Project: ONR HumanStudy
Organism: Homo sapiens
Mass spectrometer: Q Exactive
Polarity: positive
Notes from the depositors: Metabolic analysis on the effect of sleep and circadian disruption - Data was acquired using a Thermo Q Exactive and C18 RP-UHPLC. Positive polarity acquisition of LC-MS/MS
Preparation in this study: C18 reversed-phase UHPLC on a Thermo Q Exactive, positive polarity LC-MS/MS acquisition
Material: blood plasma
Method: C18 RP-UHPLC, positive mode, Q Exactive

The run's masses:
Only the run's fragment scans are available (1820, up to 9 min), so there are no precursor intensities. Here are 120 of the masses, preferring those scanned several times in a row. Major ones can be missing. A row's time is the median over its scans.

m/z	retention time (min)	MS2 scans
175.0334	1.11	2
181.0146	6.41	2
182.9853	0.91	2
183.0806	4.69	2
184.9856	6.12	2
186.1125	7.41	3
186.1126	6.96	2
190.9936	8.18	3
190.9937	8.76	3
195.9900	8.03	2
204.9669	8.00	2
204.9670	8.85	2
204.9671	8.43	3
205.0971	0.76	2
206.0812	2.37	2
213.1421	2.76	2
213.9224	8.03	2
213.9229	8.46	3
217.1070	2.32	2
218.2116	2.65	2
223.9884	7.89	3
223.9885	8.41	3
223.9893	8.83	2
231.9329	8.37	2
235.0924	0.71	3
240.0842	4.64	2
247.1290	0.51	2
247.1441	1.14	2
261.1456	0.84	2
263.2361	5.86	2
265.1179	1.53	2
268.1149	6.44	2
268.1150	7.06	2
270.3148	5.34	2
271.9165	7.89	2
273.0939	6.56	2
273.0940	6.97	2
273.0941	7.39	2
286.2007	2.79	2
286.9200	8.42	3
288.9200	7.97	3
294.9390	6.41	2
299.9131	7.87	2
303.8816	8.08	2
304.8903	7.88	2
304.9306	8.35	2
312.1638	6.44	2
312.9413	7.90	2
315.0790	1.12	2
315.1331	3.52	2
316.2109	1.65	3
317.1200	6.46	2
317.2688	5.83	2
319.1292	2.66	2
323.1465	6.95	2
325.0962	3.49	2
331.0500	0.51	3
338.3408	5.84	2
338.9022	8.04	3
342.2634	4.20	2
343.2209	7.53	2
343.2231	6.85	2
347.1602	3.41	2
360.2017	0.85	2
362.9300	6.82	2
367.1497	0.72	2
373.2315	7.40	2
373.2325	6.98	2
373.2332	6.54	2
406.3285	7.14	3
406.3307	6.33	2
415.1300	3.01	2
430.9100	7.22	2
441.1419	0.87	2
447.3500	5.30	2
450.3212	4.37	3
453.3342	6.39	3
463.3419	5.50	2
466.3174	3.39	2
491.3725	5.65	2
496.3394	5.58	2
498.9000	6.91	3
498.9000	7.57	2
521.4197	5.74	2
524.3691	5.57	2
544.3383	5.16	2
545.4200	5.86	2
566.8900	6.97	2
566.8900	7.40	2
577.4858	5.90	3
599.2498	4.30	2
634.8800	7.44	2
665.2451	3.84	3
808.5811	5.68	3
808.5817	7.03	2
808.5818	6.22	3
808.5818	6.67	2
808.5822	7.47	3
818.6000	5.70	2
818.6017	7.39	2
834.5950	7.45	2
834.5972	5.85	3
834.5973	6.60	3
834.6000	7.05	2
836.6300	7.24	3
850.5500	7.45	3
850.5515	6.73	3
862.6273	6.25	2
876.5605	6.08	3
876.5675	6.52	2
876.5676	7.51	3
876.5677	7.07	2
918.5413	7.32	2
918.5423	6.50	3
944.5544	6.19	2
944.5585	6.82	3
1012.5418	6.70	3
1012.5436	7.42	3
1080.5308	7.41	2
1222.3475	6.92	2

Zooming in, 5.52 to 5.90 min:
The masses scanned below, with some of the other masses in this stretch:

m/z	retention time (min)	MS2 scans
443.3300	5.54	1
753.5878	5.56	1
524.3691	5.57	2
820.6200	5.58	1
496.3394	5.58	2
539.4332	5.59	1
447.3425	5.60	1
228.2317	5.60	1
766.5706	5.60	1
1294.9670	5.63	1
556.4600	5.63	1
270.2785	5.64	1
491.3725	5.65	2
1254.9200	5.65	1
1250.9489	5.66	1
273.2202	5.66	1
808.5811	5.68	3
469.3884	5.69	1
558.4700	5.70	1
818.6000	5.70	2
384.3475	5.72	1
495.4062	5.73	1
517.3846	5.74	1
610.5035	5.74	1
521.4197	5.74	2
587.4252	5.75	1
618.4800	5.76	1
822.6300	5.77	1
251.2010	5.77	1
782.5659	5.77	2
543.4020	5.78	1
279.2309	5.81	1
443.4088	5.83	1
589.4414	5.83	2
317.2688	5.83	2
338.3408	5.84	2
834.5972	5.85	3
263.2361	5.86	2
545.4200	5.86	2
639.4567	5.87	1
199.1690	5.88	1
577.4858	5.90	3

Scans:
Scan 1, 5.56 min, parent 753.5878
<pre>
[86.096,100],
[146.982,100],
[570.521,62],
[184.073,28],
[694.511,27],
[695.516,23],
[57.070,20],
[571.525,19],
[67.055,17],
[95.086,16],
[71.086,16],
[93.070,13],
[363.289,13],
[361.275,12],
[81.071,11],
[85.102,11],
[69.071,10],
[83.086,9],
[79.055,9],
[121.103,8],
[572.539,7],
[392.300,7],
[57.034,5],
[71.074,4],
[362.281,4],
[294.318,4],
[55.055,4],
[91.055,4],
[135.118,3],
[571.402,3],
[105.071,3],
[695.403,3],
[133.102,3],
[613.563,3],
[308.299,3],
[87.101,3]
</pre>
Composition C41H83N2NaO6P+; not identified further. A better scan would help confirm this. Confidence 0.93.
Peak assignments: 57.034 C3H5O+; 57.070 C4H9+; 67.055 C5H7+; 69.071 C5H9+; 71.086 C5H11+; 79.055 C6H7+; 81.071 C6H9+; 83.086 C6H11+; 85.102 C6H13+; 86.096 C5H12N+; 93.070 C7H9+; 95.086 C7H11+; 146.982 C2H5NaO4P+; 694.511 C38H74NNaO6P+

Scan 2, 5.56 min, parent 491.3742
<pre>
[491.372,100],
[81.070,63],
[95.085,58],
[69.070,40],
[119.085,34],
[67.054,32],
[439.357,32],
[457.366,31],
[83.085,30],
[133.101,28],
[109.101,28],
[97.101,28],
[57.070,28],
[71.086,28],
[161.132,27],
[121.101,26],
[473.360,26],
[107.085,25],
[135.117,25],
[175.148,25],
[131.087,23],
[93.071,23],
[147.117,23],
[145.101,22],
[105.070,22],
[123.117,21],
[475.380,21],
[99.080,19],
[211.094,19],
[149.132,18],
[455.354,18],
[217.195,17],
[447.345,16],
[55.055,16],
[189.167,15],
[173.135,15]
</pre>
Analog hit: Panaxatriol | CC1(C)CCCC(C)(C2CCC3(C)C2C(O)CC2C4(C)CCC(O)C(C)(C)C4C(O)CC23C)O1 | [M+H-H2O]+ | delta +31.9898 | +O2. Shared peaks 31, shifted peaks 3. That gives C30H51O5+. Probably two more oxygens; the site is not known. The link is tentative.
Peak assignments: 57.070 C4H9+; 67.054 C5H7+; 69.070 C5H9+; 81.070 C6H9+; 83.085 C6H11+; 93.071 C7H9+; 95.085 C7H11+; 99.080 C6H11O+; 105.070 C8H9+; 107.085 C8H11+; 109.101 C8H13+; 119.085 C9H11+; 121.101 C9H13+; 123.117 C9H15+; 133.101 C10H13+; 135.117 C10H15+; 145.101 C11H13+; 147.117 C11H15+; 149.132 C11H17+; 161.132 C12H17+; 175.148 C13H19+; 217.195 C16H25+; 455.354 C30H47O3+; 473.360 C30H49O4+; 491.372 C30H51O5+ precursor

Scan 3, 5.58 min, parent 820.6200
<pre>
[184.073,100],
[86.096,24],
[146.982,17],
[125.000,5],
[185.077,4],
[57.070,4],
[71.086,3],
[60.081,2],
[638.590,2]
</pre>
Probably PC O-40:6, C48H86NO7P, as [M+H]+. Confidence 0.75.
Peak assignments: 86.096 C5H12N+; 125.000 C2H6O4P+; 184.073 C5H15NO4P+

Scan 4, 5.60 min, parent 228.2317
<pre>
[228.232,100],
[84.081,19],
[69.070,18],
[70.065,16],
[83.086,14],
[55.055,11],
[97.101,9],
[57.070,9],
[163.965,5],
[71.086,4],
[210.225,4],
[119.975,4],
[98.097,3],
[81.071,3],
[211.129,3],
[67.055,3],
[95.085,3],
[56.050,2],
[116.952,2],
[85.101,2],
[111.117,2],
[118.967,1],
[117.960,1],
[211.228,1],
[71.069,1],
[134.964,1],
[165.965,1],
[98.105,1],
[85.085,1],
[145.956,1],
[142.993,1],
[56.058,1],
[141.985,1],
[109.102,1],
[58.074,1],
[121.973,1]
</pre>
Composition C14H30NO+; not identified further. Confidence 1.00.
Peak assignments: 55.055 C4H7+; 56.050 C3H6N+; 57.070 C4H9+; 67.055 C5H7+; 69.070 C5H9+; 70.065 C4H8N+; 71.086 C5H11+; 81.071 C6H9+; 83.086 C6H11+; 84.081 C5H10N+; 85.101 C6H13+; 95.085 C7H11+; 97.101 C7H13+; 98.097 C6H12N+; 111.117 C8H15+; 228.232 C14H30NO+ precursor

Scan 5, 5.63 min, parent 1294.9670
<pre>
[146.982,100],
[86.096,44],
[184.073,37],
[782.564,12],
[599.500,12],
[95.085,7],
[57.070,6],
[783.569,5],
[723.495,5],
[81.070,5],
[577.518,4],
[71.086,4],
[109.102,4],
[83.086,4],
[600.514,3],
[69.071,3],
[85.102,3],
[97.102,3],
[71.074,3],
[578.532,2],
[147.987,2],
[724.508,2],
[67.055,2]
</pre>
Small ions: 95.085 C7H11+, 86.096 C5H12N+, 57.070 C4H9+.

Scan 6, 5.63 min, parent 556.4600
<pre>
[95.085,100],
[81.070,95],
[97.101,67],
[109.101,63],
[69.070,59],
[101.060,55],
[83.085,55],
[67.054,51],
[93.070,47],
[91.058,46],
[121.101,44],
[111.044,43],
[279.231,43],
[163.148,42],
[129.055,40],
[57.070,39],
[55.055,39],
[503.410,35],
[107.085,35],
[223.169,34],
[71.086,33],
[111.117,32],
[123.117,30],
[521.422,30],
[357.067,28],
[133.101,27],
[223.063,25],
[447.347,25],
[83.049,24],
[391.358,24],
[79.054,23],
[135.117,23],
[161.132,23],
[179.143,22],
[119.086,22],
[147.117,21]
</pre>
Likely formula C32H58O6 ([M+NH4]+, ion C32H62NO6+). Confidence 0.73.
Peak assignments: 55.055 C4H7+; 57.070 C4H9+; 67.054 C5H7+; 69.070 C5H9+; 71.086 C5H11+; 79.054 C6H7+; 81.070 C6H9+; 83.049 C5H7O+; 83.085 C6H11+; 93.070 C7H9+; 95.085 C7H11+; 97.101 C7H13+; 101.060 C5H9O2+; 107.085 C8H11+; 109.101 C8H13+; 111.044 C6H7O2+; 111.117 C8H15+; 119.086 C9H11+; 121.101 C9H13+; 123.117 C9H15+; 129.055 C6H9O3+; 133.101 C10H13+; 135.117 C10H15+; 147.117 C11H15+; 161.132 C12H17+; 163.148 C12H19+; 179.143 C12H19O+; 223.169 C14H23O2+; 279.231 C18H31O2+; 391.358 C26H47O2+; 503.410 C32H55O4+; 521.422 C32H57O5+

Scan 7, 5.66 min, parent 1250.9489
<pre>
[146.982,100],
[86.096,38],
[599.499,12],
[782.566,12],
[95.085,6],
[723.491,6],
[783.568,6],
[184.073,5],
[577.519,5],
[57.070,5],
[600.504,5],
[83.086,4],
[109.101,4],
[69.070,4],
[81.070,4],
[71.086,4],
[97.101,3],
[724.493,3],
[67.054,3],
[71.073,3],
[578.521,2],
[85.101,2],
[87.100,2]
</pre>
Small ions: 95.085 C7H11+, 86.096 C5H12N+.

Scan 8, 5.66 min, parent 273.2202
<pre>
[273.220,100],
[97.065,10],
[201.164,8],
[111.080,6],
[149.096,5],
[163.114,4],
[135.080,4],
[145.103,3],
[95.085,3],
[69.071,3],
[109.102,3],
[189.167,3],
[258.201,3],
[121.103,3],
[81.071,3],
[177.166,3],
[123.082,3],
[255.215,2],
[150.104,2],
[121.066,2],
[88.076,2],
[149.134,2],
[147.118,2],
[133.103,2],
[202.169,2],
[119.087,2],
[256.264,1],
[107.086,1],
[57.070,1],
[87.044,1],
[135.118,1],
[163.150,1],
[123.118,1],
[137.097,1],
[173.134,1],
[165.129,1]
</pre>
Likely formula C19H28O ([M+H]+, ion C19H29O+). Confidence 0.90.
Peak assignments: 57.070 C4H9+; 69.071 C5H9+; 81.071 C6H9+; 95.085 C7H11+; 97.065 C6H9O+; 107.086 C8H11+; 111.080 C7H11O+; 135.080 C9H11O+; 149.096 C10H13O+; 150.104 C10H14O+•; 201.164 C15H21+; 273.220 C19H29O+ precursor

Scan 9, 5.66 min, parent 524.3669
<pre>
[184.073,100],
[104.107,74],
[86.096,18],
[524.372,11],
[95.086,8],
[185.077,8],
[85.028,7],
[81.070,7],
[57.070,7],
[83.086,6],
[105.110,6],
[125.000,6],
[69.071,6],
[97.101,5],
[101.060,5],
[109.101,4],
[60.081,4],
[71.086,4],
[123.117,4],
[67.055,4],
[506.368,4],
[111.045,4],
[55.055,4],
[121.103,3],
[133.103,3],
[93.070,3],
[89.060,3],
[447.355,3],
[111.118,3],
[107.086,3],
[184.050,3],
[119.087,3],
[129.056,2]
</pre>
[M+H]+ of C26H54NO7P. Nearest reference: LPC 18:0; the fit is partial. Branching and the place of the chain on the backbone are not determined.
Peak assignments: 71.086 C5H11+; 86.096 C5H12N+; 95.086 C7H11+; 104.107 C5H14NO+; 125.000 C2H6O4P+; 184.073 C5H15NO4P+; 524.372 C26H55NO7P+ precursor

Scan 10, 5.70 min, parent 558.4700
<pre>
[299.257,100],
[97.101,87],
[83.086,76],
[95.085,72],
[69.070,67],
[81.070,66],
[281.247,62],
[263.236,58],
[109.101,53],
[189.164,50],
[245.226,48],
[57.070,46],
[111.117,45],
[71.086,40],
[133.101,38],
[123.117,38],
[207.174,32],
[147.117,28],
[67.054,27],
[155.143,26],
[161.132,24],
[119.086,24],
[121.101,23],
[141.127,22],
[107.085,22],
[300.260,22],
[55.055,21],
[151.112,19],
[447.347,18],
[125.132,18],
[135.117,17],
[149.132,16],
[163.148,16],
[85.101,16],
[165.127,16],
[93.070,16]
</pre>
Likely formula C32H60O6 ([M+NH4]+, ion C32H64NO6+). Confidence 0.93. Likely class: Fatty Acyls.
Peak assignments: 55.055 C4H7+; 57.070 C4H9+; 67.054 C5H7+; 69.070 C5H9+; 71.086 C5H11+; 81.070 C6H9+; 83.086 C6H11+; 85.101 C6H13+; 93.070 C7H9+; 95.085 C7H11+; 97.101 C7H13+; 107.085 C8H11+; 109.101 C8H13+; 111.117 C8H15+; 119.086 C9H11+; 121.101 C9H13+; 123.117 C9H15+; 125.132 C9H17+; 133.101 C10H13+; 135.117 C10H15+; 141.127 C9H17O+; 147.117 C11H15+; 149.132 C11H17+; 151.112 C10H15O+; 155.143 C10H19O+; 161.132 C12H17+; 163.148 C12H19+; 165.127 C11H17O+; 189.164 C14H21+; 207.174 C14H23O+; 245.226 C18H29+; 263.236 C18H31O+; 281.247 C18H33O2+; 299.257 C18H35O3+

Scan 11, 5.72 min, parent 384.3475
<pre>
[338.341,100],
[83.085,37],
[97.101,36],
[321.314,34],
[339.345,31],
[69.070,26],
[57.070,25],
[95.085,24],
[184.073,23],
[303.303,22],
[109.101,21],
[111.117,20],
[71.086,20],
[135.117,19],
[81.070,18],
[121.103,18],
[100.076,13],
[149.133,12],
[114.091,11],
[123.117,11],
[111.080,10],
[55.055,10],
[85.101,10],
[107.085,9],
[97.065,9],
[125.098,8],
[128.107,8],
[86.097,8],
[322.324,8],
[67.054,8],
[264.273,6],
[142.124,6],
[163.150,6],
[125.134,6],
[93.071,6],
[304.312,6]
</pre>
Likely formula C23H45NO3 ([M+H]+, ion C23H46NO3+). Confidence 0.94.
Chance of each structure for C23H45NO3 [M+H]+: 23-amino-23-oxotricosanoic acid, NC(=O)CCCCCCCCCCCCCCCCCCCCCC(=O)O, p=14%; not listed, p=86%
Peak assignments: 55.055 C4H7+; 57.070 C4H9+; 67.054 C5H7+; 69.070 C5H9+; 71.086 C5H11+; 81.070 C6H9+; 83.085 C6H11+; 85.101 C6H13+; 86.097 C5H12N+; 93.071 C7H9+; 95.085 C7H11+; 97.065 C6H9O+; 97.101 C7H13+; 100.076 C5H10NO+; 107.085 C8H11+; 109.101 C8H13+; 111.080 C7H11O+; 111.117 C8H15+; 114.091 C6H12NO+; 123.117 C9H15+; 128.107 C7H14NO+; 135.117 C10H15+; 149.133 C11H17+; 303.303 C22H39+; 321.314 C22H41O+; 338.341 C22H44NO+

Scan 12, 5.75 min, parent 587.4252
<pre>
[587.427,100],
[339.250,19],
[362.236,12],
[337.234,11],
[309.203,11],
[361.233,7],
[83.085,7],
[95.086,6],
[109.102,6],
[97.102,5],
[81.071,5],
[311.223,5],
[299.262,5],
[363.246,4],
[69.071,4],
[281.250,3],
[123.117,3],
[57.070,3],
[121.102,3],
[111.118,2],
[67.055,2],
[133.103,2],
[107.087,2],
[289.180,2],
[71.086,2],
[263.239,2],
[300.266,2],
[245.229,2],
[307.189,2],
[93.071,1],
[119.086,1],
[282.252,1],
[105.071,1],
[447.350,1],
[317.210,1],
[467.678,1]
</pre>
Best ion formula, uncertain: C34H60NaO6+. Confidence 0.53.
Peak assignments: 57.070 C4H9+; 67.055 C5H7+; 69.071 C5H9+; 71.086 C5H11+; 81.071 C6H9+; 83.085 C6H11+; 93.071 C7H9+; 95.086 C7H11+; 97.102 C7H13+; 105.071 C8H9+; 111.118 C8H15+; 119.086 C9H11+; 121.102 C9H13+; 123.117 C9H15+; 289.180 C18H25O3+; 309.203 C16H30NaO4+; 311.223 C18H31O4+; 337.234 C18H34NaO4+; 339.250 C18H36NaO4+; 361.233 C20H34NaO4+; 587.427 C34H60NaO6+ precursor

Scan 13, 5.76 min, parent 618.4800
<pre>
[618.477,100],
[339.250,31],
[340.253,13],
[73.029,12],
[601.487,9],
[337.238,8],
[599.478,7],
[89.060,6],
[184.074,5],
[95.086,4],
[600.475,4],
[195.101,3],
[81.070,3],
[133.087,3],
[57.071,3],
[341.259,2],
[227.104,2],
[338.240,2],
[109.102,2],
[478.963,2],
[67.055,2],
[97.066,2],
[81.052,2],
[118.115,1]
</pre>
Small ions: 109.102 C8H13+, 97.066 C6H9O+, 95.086 C7H11+, 89.060 C4H9O2+, 81.070 C6H9+, 73.029 C3H5O2+, 67.055 C5H7+, 57.071 C4H9+.

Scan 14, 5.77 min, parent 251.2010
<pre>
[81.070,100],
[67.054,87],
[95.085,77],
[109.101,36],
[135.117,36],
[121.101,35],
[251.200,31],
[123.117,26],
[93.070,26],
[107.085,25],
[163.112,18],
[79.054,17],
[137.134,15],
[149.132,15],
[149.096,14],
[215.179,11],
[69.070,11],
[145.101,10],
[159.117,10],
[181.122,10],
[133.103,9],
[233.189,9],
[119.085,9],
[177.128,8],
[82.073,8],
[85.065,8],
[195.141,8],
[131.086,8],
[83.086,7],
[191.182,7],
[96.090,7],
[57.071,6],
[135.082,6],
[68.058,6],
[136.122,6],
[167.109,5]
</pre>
Composition C16H27O2+; not identified further. Confidence 1.00.
Peak assignments: 57.071 C4H9+; 67.054 C5H7+; 69.070 C5H9+; 79.054 C6H7+; 81.070 C6H9+; 83.086 C6H11+; 85.065 C5H9O+; 93.070 C7H9+; 95.085 C7H11+; 107.085 C8H11+; 109.101 C8H13+; 119.085 C9H11+; 121.101 C9H13+; 123.117 C9H15+; 131.086 C10H11+; 135.117 C10H15+; 149.096 C10H13O+; 149.132 C11H17+; 163.112 C11H15O+; 177.128 C12H17O+; 181.122 C11H17O2+; 215.179 C16H23+; 233.189 C16H25O+; 251.200 C16H27O2+ precursor

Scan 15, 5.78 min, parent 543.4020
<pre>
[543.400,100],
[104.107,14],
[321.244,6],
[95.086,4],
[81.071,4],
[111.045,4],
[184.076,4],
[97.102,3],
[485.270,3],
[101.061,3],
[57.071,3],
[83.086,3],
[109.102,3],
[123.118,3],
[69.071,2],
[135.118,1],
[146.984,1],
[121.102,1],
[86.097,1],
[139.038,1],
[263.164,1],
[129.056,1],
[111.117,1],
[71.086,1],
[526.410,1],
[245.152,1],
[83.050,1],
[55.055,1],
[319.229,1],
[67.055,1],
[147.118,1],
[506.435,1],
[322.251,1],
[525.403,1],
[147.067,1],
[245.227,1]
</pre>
Best ion formula, uncertain: C29H55N2O7+. This spectrum alone may not be enough to confirm it. Confidence 0.62.
Peak assignments: 55.055 C4H7+; 57.071 C4H9+; 67.055 C5H7+; 69.071 C5H9+; 71.086 C5H11+; 81.071 C6H9+; 83.050 C5H7O+; 83.086 C6H11+; 86.097 C5H12N+; 95.086 C7H11+; 97.102 C7H13+; 101.061 C5H9O2+; 104.107 C5H14NO+; 111.117 C8H15+; 121.102 C9H13+; 123.118 C9H15+; 139.038 C7H7O3+; 184.076 C12H10NO+; 245.152 C16H21O2+; 245.227 C18H29+; 263.164 C16H23O3+; 321.244 C20H33O3+; 543.400 C29H55N2O7+ precursor

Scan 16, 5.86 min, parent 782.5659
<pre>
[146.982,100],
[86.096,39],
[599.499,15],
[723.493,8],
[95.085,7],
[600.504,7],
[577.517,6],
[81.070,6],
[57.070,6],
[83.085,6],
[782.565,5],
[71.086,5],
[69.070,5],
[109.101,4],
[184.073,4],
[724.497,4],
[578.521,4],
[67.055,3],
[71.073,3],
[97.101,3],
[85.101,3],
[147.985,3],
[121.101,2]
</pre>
[M+Na]+ of PC 34:1, C42H82NO8P. Confidence 0.93.
Peak assignments: 57.070 C4H9+; 69.070 C5H9+; 71.086 C5H11+; 81.070 C6H9+; 83.085 C6H11+; 86.096 C5H12N+; 95.085 C7H11+; 146.982 C2H5NaO4P+; 723.493 C39H73NaO8P+; 782.565 C42H82NNaO8P+ precursor

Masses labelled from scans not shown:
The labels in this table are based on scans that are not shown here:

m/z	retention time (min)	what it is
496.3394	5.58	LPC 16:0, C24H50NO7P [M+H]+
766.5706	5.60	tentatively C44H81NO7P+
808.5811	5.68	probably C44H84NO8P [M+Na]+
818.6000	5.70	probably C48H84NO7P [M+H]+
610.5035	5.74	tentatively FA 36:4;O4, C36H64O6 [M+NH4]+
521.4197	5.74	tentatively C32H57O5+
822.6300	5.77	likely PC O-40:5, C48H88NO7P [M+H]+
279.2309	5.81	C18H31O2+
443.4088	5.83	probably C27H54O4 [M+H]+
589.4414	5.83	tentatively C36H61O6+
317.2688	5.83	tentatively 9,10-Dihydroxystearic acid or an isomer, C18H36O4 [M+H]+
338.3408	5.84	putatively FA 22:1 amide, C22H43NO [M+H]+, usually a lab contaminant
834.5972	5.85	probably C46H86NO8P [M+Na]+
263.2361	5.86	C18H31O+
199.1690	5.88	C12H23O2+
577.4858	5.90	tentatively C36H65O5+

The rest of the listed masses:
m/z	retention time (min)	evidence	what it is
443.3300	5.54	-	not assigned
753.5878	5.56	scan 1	probably C41H83N2NaO6P+
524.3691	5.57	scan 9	tentatively LPC 18:0 or an isomer, C26H54NO7P [M+H]+
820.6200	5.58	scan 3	likely PC O-40:6, C48H86NO7P [M+H]+
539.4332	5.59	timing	probably [M+H]+ of the molecule that gives 556.4600 (C32H58O6)
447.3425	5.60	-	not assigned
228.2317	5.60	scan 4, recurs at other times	C14H30NO+ (perhaps background, or a peak's tail)
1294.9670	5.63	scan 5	not assigned
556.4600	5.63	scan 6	probably C32H58O6 [M+NH4]+
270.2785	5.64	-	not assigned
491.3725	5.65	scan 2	C30H51O5+
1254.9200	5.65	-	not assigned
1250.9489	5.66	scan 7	not assigned
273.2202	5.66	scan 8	probably C19H28O [M+H]+
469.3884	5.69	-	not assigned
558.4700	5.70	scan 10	probably C32H60O6 [M+NH4]+
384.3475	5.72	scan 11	probably C23H45NO3 [M+H]+
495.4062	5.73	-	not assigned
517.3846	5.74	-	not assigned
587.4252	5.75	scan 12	tentatively C34H60NaO6+
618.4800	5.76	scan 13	not assigned
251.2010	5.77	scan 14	C16H27O2+
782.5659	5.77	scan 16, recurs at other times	PC 34:1, C42H82NO8P [M+Na]+ (perhaps background, or a peak's tail)
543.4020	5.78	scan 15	tentatively C29H55N2O7+
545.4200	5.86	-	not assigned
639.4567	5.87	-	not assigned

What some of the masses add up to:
- At 5.63 min, 2 masses probably come from one molecule, C32H58O6: 556.4600 [M+NH4]+ and 539.4332 [M+H]+.